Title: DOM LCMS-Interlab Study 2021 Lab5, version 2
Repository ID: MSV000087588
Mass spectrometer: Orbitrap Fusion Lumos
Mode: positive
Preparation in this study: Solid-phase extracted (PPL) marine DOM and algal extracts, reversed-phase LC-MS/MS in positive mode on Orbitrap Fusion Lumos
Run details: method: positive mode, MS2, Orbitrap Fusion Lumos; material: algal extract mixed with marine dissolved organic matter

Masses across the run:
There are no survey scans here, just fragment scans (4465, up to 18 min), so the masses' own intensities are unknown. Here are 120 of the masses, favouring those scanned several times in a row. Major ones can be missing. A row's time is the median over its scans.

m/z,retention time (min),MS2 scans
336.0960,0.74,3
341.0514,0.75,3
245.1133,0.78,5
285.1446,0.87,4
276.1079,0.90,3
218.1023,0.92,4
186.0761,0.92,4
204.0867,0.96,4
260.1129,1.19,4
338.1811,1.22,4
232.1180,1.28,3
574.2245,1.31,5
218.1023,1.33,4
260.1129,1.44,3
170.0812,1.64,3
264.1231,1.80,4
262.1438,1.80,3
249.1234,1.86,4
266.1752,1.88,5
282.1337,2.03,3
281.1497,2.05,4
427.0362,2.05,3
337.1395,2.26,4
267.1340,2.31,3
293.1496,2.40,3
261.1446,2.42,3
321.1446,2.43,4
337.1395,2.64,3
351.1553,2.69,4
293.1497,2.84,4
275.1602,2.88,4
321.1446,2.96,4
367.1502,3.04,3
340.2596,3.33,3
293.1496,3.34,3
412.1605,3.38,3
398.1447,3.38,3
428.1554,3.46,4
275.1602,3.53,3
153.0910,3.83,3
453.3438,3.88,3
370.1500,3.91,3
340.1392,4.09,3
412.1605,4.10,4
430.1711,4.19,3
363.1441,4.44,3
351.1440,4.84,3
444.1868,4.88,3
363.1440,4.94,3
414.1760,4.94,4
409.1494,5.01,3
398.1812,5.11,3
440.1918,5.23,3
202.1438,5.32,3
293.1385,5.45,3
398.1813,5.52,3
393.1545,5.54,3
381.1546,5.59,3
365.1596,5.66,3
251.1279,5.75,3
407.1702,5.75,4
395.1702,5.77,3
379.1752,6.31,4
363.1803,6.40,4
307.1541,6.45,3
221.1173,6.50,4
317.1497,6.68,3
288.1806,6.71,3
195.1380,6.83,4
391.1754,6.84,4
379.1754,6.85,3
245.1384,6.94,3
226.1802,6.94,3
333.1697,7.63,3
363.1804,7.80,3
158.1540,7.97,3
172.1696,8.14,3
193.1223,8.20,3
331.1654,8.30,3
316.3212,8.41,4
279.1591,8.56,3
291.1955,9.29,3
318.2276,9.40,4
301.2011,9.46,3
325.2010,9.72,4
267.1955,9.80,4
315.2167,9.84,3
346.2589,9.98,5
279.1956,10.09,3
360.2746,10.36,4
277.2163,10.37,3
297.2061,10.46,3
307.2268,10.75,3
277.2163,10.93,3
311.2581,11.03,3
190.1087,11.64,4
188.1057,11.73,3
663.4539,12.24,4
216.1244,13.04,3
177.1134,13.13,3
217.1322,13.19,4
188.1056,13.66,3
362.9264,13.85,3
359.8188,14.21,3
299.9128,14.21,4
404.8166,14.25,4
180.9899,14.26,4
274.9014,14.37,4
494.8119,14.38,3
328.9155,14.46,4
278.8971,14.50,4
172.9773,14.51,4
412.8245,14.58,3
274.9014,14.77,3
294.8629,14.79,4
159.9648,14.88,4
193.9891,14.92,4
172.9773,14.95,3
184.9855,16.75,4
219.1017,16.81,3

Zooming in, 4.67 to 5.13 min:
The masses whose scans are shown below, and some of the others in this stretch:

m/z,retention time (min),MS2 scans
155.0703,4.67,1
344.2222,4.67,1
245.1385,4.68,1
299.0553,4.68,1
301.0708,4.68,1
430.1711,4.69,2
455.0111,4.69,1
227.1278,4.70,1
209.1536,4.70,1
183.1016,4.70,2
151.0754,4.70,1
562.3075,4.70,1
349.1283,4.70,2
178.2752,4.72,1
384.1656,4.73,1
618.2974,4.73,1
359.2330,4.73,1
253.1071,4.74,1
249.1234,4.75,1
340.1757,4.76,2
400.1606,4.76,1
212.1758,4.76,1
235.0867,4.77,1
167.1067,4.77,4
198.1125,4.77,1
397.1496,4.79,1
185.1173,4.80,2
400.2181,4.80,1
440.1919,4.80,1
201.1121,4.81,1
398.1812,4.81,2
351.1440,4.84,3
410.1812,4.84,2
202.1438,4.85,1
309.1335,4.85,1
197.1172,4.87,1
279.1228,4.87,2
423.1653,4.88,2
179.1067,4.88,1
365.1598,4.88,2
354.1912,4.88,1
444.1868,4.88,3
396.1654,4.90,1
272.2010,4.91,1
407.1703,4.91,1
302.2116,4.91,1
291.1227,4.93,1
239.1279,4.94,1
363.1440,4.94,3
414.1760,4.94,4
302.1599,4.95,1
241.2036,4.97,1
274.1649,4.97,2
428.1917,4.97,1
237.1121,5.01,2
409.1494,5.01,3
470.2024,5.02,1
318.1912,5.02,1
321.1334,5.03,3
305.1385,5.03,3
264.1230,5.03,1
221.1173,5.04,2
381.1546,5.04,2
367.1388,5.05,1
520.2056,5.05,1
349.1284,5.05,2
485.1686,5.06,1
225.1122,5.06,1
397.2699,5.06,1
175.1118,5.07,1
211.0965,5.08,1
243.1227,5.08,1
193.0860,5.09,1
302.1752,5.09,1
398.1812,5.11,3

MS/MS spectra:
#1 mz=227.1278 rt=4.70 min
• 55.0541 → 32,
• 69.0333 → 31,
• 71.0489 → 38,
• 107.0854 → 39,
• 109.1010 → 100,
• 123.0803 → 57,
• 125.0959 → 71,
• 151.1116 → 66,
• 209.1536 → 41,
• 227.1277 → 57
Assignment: Peaks explained: 151.1116 C10H15O+, 125.0959 C8H13O+, 109.1010 C8H13+. The ion is C12H19O4+.

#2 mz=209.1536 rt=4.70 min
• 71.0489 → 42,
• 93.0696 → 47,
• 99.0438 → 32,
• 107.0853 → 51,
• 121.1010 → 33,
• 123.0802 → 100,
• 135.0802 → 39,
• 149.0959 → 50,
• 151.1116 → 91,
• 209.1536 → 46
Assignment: Fragment formulas: 151.1116 C10H15O+, 149.0959 C10H13O+, 123.0802 C8H11O+, 107.0853 C8H11+. The ion is C13H21O2+.

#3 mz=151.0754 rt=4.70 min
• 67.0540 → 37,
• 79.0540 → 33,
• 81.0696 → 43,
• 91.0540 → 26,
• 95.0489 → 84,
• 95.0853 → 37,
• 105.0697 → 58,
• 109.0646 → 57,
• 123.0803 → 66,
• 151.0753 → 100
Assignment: The ion is C9H11O2+.

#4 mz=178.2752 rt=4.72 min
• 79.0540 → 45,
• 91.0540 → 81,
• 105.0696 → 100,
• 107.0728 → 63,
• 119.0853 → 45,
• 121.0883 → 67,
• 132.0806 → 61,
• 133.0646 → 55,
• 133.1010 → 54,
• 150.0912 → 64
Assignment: Unknown.

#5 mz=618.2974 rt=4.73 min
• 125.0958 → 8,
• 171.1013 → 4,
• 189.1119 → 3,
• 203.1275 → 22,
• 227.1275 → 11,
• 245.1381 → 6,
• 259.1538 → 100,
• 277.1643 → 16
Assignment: Peaks explained: 277.1643 C13H25O6+, 259.1538 C13H23O5+, 245.1381 C12H21O5+, 227.1275 C12H19O4+, 203.1275 C10H19O4+, 125.0958 C8H13O+. Likely formula C25H44O16 ([M+NH4]+, ion C25H48NO16+).

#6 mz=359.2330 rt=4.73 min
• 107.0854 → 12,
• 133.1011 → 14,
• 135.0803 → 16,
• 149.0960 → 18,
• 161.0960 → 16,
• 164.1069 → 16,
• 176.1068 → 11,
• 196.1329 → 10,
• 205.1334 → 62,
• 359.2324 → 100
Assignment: Assigned ions: 205.1334 C12H17N2O+, 164.1069 C10H14NO+, 161.0960 C11H13O+, 149.0960 C10H13O+, 135.0803 C9H11O+, 133.1011 C10H13+. The ion is C21H31N2O3+.

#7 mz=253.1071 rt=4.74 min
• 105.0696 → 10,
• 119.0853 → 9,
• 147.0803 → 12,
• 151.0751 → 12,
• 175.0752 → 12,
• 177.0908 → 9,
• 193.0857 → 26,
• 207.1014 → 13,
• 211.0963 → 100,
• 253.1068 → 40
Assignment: Fragments: 211.0963 C11H15O4+, 207.1014 C12H15O3+, 193.0857 C11H13O3+. The ion is C13H17O5+. May be an in-source fragment.

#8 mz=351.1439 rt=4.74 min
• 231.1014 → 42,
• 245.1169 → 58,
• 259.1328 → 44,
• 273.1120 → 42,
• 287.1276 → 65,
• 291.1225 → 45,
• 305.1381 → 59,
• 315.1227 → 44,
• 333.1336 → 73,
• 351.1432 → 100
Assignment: Fragment formulas: 315.1227 C18H19O5+, 305.1381 C17H21O5+, 291.1225 C16H19O5+, 287.1276 C17H19O4+, 259.1328 C16H19O3+, 245.1169 C15H17O3+. Likely formula C18H22O7 ([M+H]+, ion C18H23O7+).

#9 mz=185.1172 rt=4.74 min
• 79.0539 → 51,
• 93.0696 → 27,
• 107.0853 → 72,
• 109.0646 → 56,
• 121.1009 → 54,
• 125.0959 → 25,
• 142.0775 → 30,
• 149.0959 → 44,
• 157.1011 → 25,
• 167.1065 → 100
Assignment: Fragments: 167.1065 C10H15O2+, 149.0959 C10H13O+, 121.1009 C9H13+, 109.0646 C7H9O+, 107.0853 C8H11+, 79.0539 C6H7+. The ion is C10H17O3+.

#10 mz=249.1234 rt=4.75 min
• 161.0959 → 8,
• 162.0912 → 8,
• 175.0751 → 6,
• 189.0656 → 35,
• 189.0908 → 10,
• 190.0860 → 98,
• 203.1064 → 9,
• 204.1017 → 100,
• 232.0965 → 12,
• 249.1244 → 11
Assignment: Fragments: 204.1017 C12H14NO2+, 190.0860 C11H12NO2+, 189.0656 C10H9N2O2+. Likely formula C13H16N2O3 ([M+H]+, ion C13H17N2O3+).
Possible structures for C13H16N2O3 [M+H]+ (probability): 2-(5-methoxy-1,3-dimethyl-2-oxoindol-3-yl)acetamide, COc1ccc2c(c1)C(C)(CC(N)=O)C(=O)N2C (30%) | not listed (70%)

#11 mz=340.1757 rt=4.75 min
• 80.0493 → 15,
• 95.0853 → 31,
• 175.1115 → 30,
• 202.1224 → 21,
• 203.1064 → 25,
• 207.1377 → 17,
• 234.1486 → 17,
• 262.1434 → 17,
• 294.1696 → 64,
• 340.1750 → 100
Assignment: Assigned ions: 294.1696 C16H24NO4+, 175.1115 C12H15O+, 95.0853 C7H11+. Likely formula C17H25NO6 ([M+H]+, ion C17H26NO6+).

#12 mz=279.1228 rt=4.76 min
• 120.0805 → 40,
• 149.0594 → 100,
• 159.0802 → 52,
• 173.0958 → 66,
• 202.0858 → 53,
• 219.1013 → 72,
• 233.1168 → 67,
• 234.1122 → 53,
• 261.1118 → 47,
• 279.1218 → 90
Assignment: Fragment formulas: 233.1168 C14H17O3+, 219.1013 C13H15O3+, 173.0958 C12H13O+, 149.0594 C9H9O2+. Best formula C15H18O5 as [M+H]+; not identified further.

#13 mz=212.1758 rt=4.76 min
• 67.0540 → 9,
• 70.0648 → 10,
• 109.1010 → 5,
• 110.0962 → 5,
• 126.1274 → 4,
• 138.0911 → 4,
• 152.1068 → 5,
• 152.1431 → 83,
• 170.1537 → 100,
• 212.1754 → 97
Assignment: Assigned ions: 170.1537 C10H20NO+, 152.1431 C10H18N+. Likely formula C11H21N3O ([M+H]+, ion C11H22N3O+).
Possible structures for C11H21N3O [M+H]+ (probability): 6-epi-monanchorin, CCCCCC1OC2CCC1NC(=N)N2 (41%) | 5-pentyl-9-oxa-2,4-diazabicyclo[4.2.1]non-2-en-3-amine, CCCCCC1N=C(N)NC2CCC1O2 (13%) | not listed (46%)

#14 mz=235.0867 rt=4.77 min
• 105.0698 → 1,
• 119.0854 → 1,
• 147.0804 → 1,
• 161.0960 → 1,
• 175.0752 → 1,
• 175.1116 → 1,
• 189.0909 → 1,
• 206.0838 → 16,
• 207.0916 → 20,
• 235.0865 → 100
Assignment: Likely formula C15H10N2O ([M+H]+, ion C15H11N2O+).

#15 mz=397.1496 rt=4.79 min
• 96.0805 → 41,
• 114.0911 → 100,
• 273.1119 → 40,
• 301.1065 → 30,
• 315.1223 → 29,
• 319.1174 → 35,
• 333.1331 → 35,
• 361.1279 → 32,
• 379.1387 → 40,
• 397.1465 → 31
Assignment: Likely formula C19H24O9 ([M+H]+, ion C19H25O9+).

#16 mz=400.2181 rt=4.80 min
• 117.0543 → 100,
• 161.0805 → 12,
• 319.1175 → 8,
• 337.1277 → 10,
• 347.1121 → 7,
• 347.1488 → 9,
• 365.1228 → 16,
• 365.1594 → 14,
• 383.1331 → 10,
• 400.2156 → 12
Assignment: Peaks explained: 161.0805 C7H13O4+, 117.0543 C5H9O3+. Tentatively COC(=O)COCCOCCOCCOCCOCCOCC(=O)OC or a related isomer (C16H30O10, [M+NH4]+).
Possible structures for C16H30O10 [M+NH4]+ (probability): COC(=O)COCCOCCOCCOCCOCCOCC(=O)OC (7%) | O=C(O)CCOCCOCCOCCOCCOCCOCCC(=O)O (7%) | not listed (86%)

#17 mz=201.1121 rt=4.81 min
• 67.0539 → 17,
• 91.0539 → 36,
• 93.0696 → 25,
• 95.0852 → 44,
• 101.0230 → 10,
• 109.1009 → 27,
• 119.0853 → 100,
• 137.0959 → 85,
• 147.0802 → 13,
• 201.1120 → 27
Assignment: Peaks explained: 137.0959 C9H13O+, 119.0853 C9H11+. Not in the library, but it fragments like Azelaic acid (O=C(O)CCCCCCCC(=O)O) offset by +12.0000 = +C. (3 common, 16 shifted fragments) Likely C10H16O4, observed as [M+H]+. The link is tentative.

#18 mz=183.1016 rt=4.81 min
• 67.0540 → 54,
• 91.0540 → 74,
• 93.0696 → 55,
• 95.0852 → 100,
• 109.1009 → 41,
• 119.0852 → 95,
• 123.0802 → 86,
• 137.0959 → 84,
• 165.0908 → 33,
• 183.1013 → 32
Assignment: Fragments: 137.0959 C9H13O+, 123.0802 C8H11O+, 119.0852 C9H11+, 95.0852 C7H11+. The ion is C10H15O3+.

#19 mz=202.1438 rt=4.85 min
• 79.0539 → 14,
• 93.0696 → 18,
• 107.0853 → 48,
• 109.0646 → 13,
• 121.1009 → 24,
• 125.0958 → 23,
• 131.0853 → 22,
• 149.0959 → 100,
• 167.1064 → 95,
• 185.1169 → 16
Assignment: Assigned ions: 167.1064 C10H15O2+, 149.0959 C10H13O+, 131.0853 C10H11+, 125.0958 C8H13O+, 121.1009 C9H13+, 107.0853 C8H11+. Likely formula C10H16O3 ([M+NH4]+, ion C10H20NO3+).
Possible structures for C10H16O3 [M+NH4]+ (probability): CC(=O)CCCCC1CCC(=O)O1 (in silico) (17%) | CC(=O)CCC1CC(=O)OC1(C)C (3%) | 6,6-dimethyl-5-(2-oxopropyl)oxan-2-one, CC(=O)CC1CCC(=O)OC1(C)C (3%) | not listed (77%)

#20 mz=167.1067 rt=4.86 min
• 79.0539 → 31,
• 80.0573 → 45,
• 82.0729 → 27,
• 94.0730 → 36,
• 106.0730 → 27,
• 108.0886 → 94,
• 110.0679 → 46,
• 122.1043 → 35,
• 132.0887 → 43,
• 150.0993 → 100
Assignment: The ion is C10H15O2+. May be an in-source fragment. Much of the strong signal is not assigned to this ion.

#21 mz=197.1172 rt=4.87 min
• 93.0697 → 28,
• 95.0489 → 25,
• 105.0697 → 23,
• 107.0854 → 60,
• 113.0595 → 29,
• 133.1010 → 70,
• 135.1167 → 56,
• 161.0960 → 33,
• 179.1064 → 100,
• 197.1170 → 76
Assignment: Assigned ions: 179.1064 C11H15O2+, 161.0960 C11H13O+, 135.1167 C10H15+, 133.1010 C10H13+, 113.0595 C6H9O2+, 107.0854 C8H11+. C11H16O3, seen as [M+H]+. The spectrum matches Loliolide, CC1(C)CC(O)CC2(C)OC(=O)C=C12 (MSI level 2).

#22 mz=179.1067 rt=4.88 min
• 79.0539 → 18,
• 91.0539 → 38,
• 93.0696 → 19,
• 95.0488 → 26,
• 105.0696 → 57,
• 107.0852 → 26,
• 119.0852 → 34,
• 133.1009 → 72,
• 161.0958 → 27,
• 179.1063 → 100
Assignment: Fragments: 133.1009 C10H13+, 105.0696 C8H9+, 91.0539 C7H7+. The ion is C11H15O2+.

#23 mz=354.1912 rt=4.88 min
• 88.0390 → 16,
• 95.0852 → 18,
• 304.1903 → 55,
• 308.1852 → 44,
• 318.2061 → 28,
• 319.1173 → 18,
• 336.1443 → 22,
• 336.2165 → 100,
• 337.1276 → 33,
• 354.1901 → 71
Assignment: Peaks explained: 308.1852 C17H26NO4+, 95.0852 C7H11+. Ion formula probably C18H28NO6+.

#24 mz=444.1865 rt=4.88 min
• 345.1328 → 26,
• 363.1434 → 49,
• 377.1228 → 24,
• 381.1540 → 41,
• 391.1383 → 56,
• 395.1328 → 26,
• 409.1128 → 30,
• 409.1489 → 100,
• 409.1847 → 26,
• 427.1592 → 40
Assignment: Fragment formulas: 409.1489 C20H25O9+, 391.1383 C20H23O8+, 381.1540 C19H25O8+, 363.1434 C19H23O7+. Likely formula C20H26O10 ([M+NH4]+, ion C20H30NO10+).

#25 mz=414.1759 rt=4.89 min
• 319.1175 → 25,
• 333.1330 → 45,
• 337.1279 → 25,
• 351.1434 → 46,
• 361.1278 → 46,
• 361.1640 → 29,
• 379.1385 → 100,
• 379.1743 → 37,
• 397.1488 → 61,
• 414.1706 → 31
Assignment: Likely formula C19H24O9 ([M+NH4]+, ion C19H28NO9+).

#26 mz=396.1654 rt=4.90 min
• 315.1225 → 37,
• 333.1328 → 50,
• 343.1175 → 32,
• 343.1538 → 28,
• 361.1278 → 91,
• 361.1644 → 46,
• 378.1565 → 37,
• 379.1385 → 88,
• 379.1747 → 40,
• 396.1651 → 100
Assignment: Assigned ions: 379.1385 C19H23O8+, 361.1278 C19H21O7+. The ion is C19H26NO8+.

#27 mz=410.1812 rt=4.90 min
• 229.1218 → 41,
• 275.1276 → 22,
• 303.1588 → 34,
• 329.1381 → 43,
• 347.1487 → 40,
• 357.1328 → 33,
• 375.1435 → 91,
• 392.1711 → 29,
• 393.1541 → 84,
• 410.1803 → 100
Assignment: Fragments: 393.1541 C20H25O8+, 375.1435 C20H23O7+, 329.1381 C19H21O5+, 229.1218 C15H17O2+. The ion is C20H28NO8+.

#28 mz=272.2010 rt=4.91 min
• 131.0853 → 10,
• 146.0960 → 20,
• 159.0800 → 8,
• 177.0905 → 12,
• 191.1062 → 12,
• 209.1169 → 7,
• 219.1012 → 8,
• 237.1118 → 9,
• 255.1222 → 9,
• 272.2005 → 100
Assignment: Assigned ions: 159.0800 C11H11O+, 146.0960 C10H12N+, 131.0853 C10H11+. The ion is C18H26NO+.

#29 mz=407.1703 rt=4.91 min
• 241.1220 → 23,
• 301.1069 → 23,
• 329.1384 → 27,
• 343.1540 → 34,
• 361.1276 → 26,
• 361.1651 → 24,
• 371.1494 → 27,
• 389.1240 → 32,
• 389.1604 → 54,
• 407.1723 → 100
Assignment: Precursor loses 2 H2O to 371.1494, CH2O2 to 361.1651, C2H6O to 361.1276, CH2O2 + H2O to 343.1540.

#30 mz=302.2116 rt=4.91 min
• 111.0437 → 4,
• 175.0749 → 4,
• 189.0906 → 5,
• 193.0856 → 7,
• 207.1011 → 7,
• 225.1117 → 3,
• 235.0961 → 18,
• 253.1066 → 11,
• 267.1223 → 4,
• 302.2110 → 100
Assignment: Small ions: 111.0437 C6H7O2+.

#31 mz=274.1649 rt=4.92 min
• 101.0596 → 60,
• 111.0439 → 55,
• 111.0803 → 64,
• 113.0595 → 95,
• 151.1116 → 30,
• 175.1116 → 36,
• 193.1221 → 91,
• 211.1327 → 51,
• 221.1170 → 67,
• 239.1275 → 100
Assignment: Fragments: 239.1275 C13H19O4+, 221.1170 C13H17O3+, 193.1221 C12H17O2+, 113.0595 C6H9O2+. The ion is C13H24NO5+.

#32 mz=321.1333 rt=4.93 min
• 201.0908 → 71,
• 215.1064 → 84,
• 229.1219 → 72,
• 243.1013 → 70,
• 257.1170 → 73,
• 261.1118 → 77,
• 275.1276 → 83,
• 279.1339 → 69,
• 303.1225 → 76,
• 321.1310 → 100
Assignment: Fragment formulas: 303.1225 C17H19O5+, 275.1276 C16H19O4+, 261.1118 C15H17O4+, 215.1064 C14H15O2+. The ion is C17H21O6+.

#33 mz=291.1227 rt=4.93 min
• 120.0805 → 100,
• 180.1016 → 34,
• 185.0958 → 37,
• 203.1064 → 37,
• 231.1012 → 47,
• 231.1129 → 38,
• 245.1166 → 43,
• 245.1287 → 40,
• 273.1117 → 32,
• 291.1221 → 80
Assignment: Precursor loses H2O to 273.1117, CH2O2 to 245.1166, C2H4O2 to 231.1012. Small ions: 120.0805 C8H10N+. Commonly read as 120.0805 (phenylalanine immonium), though other structures fit.

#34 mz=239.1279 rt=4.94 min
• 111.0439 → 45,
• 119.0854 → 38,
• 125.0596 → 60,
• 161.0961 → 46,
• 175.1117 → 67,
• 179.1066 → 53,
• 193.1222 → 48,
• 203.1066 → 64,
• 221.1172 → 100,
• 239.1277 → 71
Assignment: Peaks explained: 221.1172 C13H17O3+, 203.1066 C13H15O2+, 175.1117 C12H15O+, 125.0596 C7H9O2+. The ion is C13H19O4+.

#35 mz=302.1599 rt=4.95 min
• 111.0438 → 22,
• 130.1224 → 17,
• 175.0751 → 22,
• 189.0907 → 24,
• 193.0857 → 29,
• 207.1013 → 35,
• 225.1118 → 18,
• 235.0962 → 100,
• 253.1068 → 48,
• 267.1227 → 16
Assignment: Assigned product ions: 253.1068 C13H17O5+, 235.0962 C13H15O4+, 207.1013 C12H15O3+. The ion is C14H24NO6+.

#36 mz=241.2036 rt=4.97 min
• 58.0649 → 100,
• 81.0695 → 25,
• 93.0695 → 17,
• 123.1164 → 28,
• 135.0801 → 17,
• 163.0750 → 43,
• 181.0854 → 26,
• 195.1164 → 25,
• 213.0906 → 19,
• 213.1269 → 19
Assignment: Small ions: 58.0649 C3H8N+.

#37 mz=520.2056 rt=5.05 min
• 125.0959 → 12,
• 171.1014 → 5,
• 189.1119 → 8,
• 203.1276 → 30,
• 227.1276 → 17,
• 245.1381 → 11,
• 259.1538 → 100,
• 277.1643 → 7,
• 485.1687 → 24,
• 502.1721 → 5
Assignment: Assigned ions: 259.1538 C13H23O5+, 203.1276 C10H19O4+. Likely formula C19H34O13S ([M+NH4]+, ion C19H38NO13S+). Class: Glycerolipids.
Possible structures for C19H34O13S [M+NH4]+ (probability): COC(=O)CCCCCCCC(=O)OCC(O)COC1OC(CS(=O)(=O)O)C(O)C(O)C1O (in silico) (15%) | COC(=O)CCCCCCCC(=O)OCC(CO)OC1OC(CS(=O)(=O)O)C(O)C(O)C1O (in silico) (3%) | not listed (82%)

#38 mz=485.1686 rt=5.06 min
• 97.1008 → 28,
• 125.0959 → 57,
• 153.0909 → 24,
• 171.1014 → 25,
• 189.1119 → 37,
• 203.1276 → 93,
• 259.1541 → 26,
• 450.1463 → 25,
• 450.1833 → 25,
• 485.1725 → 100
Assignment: Comes out with scan 37, and together they fit one molecule, C19H34O13S, as [M+NH4]+ there and [M+H-H2O]+ here. Without that clue: Ranked ion formulas (unconfirmed): C19H33O12S+ 0.08. Small ions: 171.1014 C9H15O3+, 153.0909 C9H13O2+, 125.0959 C8H13O+, 97.1008 C7H13+.

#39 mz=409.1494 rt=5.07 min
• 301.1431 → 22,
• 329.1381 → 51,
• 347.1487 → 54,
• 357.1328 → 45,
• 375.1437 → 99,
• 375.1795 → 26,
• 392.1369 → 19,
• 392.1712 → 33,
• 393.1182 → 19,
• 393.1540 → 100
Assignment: Peaks explained: 393.1182 C19H21O9+, 347.1487 C19H23O6+, 329.1381 C19H21O5+, 301.1431 C18H21O4+. Likely formula C20H24O9 ([M+H]+, ion C20H25O9+).

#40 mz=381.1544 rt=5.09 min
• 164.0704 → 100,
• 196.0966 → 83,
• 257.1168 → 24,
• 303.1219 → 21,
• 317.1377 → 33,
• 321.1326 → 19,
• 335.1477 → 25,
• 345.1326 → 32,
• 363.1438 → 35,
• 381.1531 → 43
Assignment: Likely formula C19H24O8 ([M+H]+, ion C19H25O8+). This scan alone may not settle the call.

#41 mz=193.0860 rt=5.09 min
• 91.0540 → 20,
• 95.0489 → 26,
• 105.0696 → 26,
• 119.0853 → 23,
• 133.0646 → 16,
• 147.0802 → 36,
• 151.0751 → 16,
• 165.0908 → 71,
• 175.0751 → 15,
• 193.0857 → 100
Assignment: The ion is C11H13O3+. This scan alone may not settle the call.

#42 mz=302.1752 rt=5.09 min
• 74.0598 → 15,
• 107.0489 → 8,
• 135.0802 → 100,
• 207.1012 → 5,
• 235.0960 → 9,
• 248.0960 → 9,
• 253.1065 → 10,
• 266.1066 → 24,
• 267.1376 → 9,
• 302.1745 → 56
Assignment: Assigned product ions: 267.1376 C18H19O2+, 207.1012 C12H15O3+, 135.0802 C9H11O+, 107.0489 C7H7O+, 74.0598 C3H8NO+. Tentatively 4-[2-[4-(3-amino-2-hydroxypropoxy)phenyl]propan-2-yl]phenol, CC(C)(c1ccc(O)cc1)c1ccc(OCC(O)CN)cc1 or a related isomer (C18H23NO3, [M+H]+).
Possible structures for C18H23NO3 [M+H]+ (probability): 4-[2-[4-(3-amino-2-hydroxypropoxy)phenyl]propan-2-yl]phenol, CC(C)(c1ccc(O)cc1)c1ccc(OCC(O)CN)cc1 (37%) | not listed (63%)

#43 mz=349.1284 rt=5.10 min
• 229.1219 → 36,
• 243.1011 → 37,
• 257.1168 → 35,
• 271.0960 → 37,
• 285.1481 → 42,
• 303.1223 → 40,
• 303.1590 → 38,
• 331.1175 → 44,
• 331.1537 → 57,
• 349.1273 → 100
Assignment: Peaks explained: 331.1175 C18H19O6+, 303.1223 C17H19O5+, 271.0960 C16H15O4+, 243.1011 C15H15O3+. Likely formula C18H20O7 ([M+H]+, ion C18H21O7+).

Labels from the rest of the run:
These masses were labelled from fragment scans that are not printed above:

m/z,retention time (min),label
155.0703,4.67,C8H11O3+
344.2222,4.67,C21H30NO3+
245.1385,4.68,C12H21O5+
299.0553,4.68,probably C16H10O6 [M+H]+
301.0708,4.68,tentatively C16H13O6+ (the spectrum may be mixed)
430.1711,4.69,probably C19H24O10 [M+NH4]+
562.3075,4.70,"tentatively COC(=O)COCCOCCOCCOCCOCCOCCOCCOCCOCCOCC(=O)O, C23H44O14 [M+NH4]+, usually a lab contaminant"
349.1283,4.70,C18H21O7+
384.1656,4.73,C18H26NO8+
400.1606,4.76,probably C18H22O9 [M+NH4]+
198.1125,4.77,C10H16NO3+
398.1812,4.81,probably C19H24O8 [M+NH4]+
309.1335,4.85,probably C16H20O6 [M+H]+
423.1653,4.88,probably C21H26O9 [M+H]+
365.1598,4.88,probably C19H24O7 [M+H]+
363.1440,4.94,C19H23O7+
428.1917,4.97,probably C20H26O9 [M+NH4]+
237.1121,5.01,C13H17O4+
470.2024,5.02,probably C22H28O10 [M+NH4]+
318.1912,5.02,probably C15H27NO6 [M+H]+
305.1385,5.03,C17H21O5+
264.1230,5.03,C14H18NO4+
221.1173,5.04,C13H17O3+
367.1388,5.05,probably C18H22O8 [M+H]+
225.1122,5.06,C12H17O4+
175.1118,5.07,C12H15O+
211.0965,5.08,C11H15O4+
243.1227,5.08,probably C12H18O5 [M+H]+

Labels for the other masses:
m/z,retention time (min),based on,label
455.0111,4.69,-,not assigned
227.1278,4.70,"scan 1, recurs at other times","C12H19O4+ (perhaps background, or a peak's tail)"
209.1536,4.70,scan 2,C13H21O2+
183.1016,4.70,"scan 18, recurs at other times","C10H15O3+ (perhaps background, or a peak's tail)"
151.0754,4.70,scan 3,C9H11O2+
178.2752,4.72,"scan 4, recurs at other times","not assigned (perhaps background, or a peak's tail)"
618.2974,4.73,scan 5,probably C25H44O16 [M+NH4]+
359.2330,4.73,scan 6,C21H31N2O3+
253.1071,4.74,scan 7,C13H17O5+
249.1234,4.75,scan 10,probably C13H16N2O3 [M+H]+
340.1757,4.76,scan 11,probably C17H25NO6 [M+H]+
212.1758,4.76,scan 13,probably C11H21N3O [M+H]+
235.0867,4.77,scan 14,probably C15H10N2O [M+H]+
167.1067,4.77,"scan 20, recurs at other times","probably C10H15O2+ (the spectrum may be mixed) (perhaps background, or a peak's tail)"
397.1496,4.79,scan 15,probably C19H24O9 [M+H]+
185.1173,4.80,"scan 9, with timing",probably [M+H]+ of the molecule that gives 202.1438 (C10H16O3)
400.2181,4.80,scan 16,"tentatively COC(=O)COCCOCCOCCOCCOCCOCC(=O)OC or an isomer, C16H30O10 [M+NH4]+, usually a lab contaminant"
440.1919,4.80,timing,probably [M+NH4]+ of the molecule that gives 423.1653 (C21H26O9)
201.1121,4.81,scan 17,probably C10H16O4 [M+H]+
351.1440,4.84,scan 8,probably C18H22O7 [M+H]+
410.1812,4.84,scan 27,C20H28NO8+
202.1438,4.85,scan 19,probably C10H16O3 [M+NH4]+
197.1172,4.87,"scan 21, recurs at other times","putatively Loliolide, C11H16O3 [M+H]+ (perhaps background, or a peak's tail)"
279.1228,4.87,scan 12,probably C15H18O5 [M+H]+
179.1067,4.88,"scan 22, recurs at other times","C11H15O2+ (perhaps background, or a peak's tail)"
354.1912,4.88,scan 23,tentatively C18H28NO6+
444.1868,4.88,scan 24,probably C20H26O10 [M+NH4]+
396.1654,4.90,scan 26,C19H26NO8+
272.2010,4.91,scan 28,C18H26NO+
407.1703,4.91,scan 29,not assigned
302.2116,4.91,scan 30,not assigned
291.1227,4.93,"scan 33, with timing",probably [M+H-H2O]+ of the molecule that gives 309.1335 (C16H20O6)
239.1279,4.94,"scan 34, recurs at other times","C13H19O4+ (perhaps background, or a peak's tail)"
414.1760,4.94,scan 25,probably C19H24O9 [M+NH4]+
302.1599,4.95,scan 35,C14H24NO6+
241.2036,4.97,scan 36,not assigned
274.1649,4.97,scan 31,C13H24NO5+
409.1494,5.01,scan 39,probably C20H24O9 [M+H]+
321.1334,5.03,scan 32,C17H21O6+
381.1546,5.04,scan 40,probably C19H24O8 [M+H]+
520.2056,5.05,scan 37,probably C19H34O13S [M+NH4]+
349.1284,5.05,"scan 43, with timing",probably [M+H-H2O]+ of the molecule that gives 367.1388 (C18H22O8)
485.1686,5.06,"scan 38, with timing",probably [M+H-H2O]+ of the molecule that gives 520.2056 (C19H34O13S)
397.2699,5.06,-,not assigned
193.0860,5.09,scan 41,probably C11H13O3+
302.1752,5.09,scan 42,"tentatively 4-[2-[4-(3-amino-2-hydroxypropoxy)phenyl]propan-2-yl]phenol or an isomer, C18H23NO3 [M+H]+, usually a lab contaminant"
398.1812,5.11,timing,probably [M+NH4]+ of the molecule that gives 381.1546 (C19H24O8)

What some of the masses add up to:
- At 4.85 min, 2 masses probably come from one molecule, C10H16O3: 202.1438 [M+NH4]+ and 185.1173 [M+H]+.
- At 4.85 min, 2 masses probably come from one molecule, C16H20O6: 309.1335 [M+H]+ and 291.1227 [M+H-H2O]+.
- At 4.88 min, 2 masses probably come from one molecule, C21H26O9: 423.1653 [M+H]+ and 440.1919 [M+NH4]+.
- At 5.04 min, 2 masses probably come from one molecule, C19H24O8: 381.1546 [M+H]+ and 398.1812 [M+NH4]+.
- At 5.05 min, 2 masses probably come from one molecule, C18H22O8: 367.1388 [M+H]+ and 349.1284 [M+H-H2O]+.
- At 5.05 min, 2 masses probably come from one molecule, C19H34O13S: 520.2056 [M+NH4]+ and 485.1686 [M+H-H2O]+.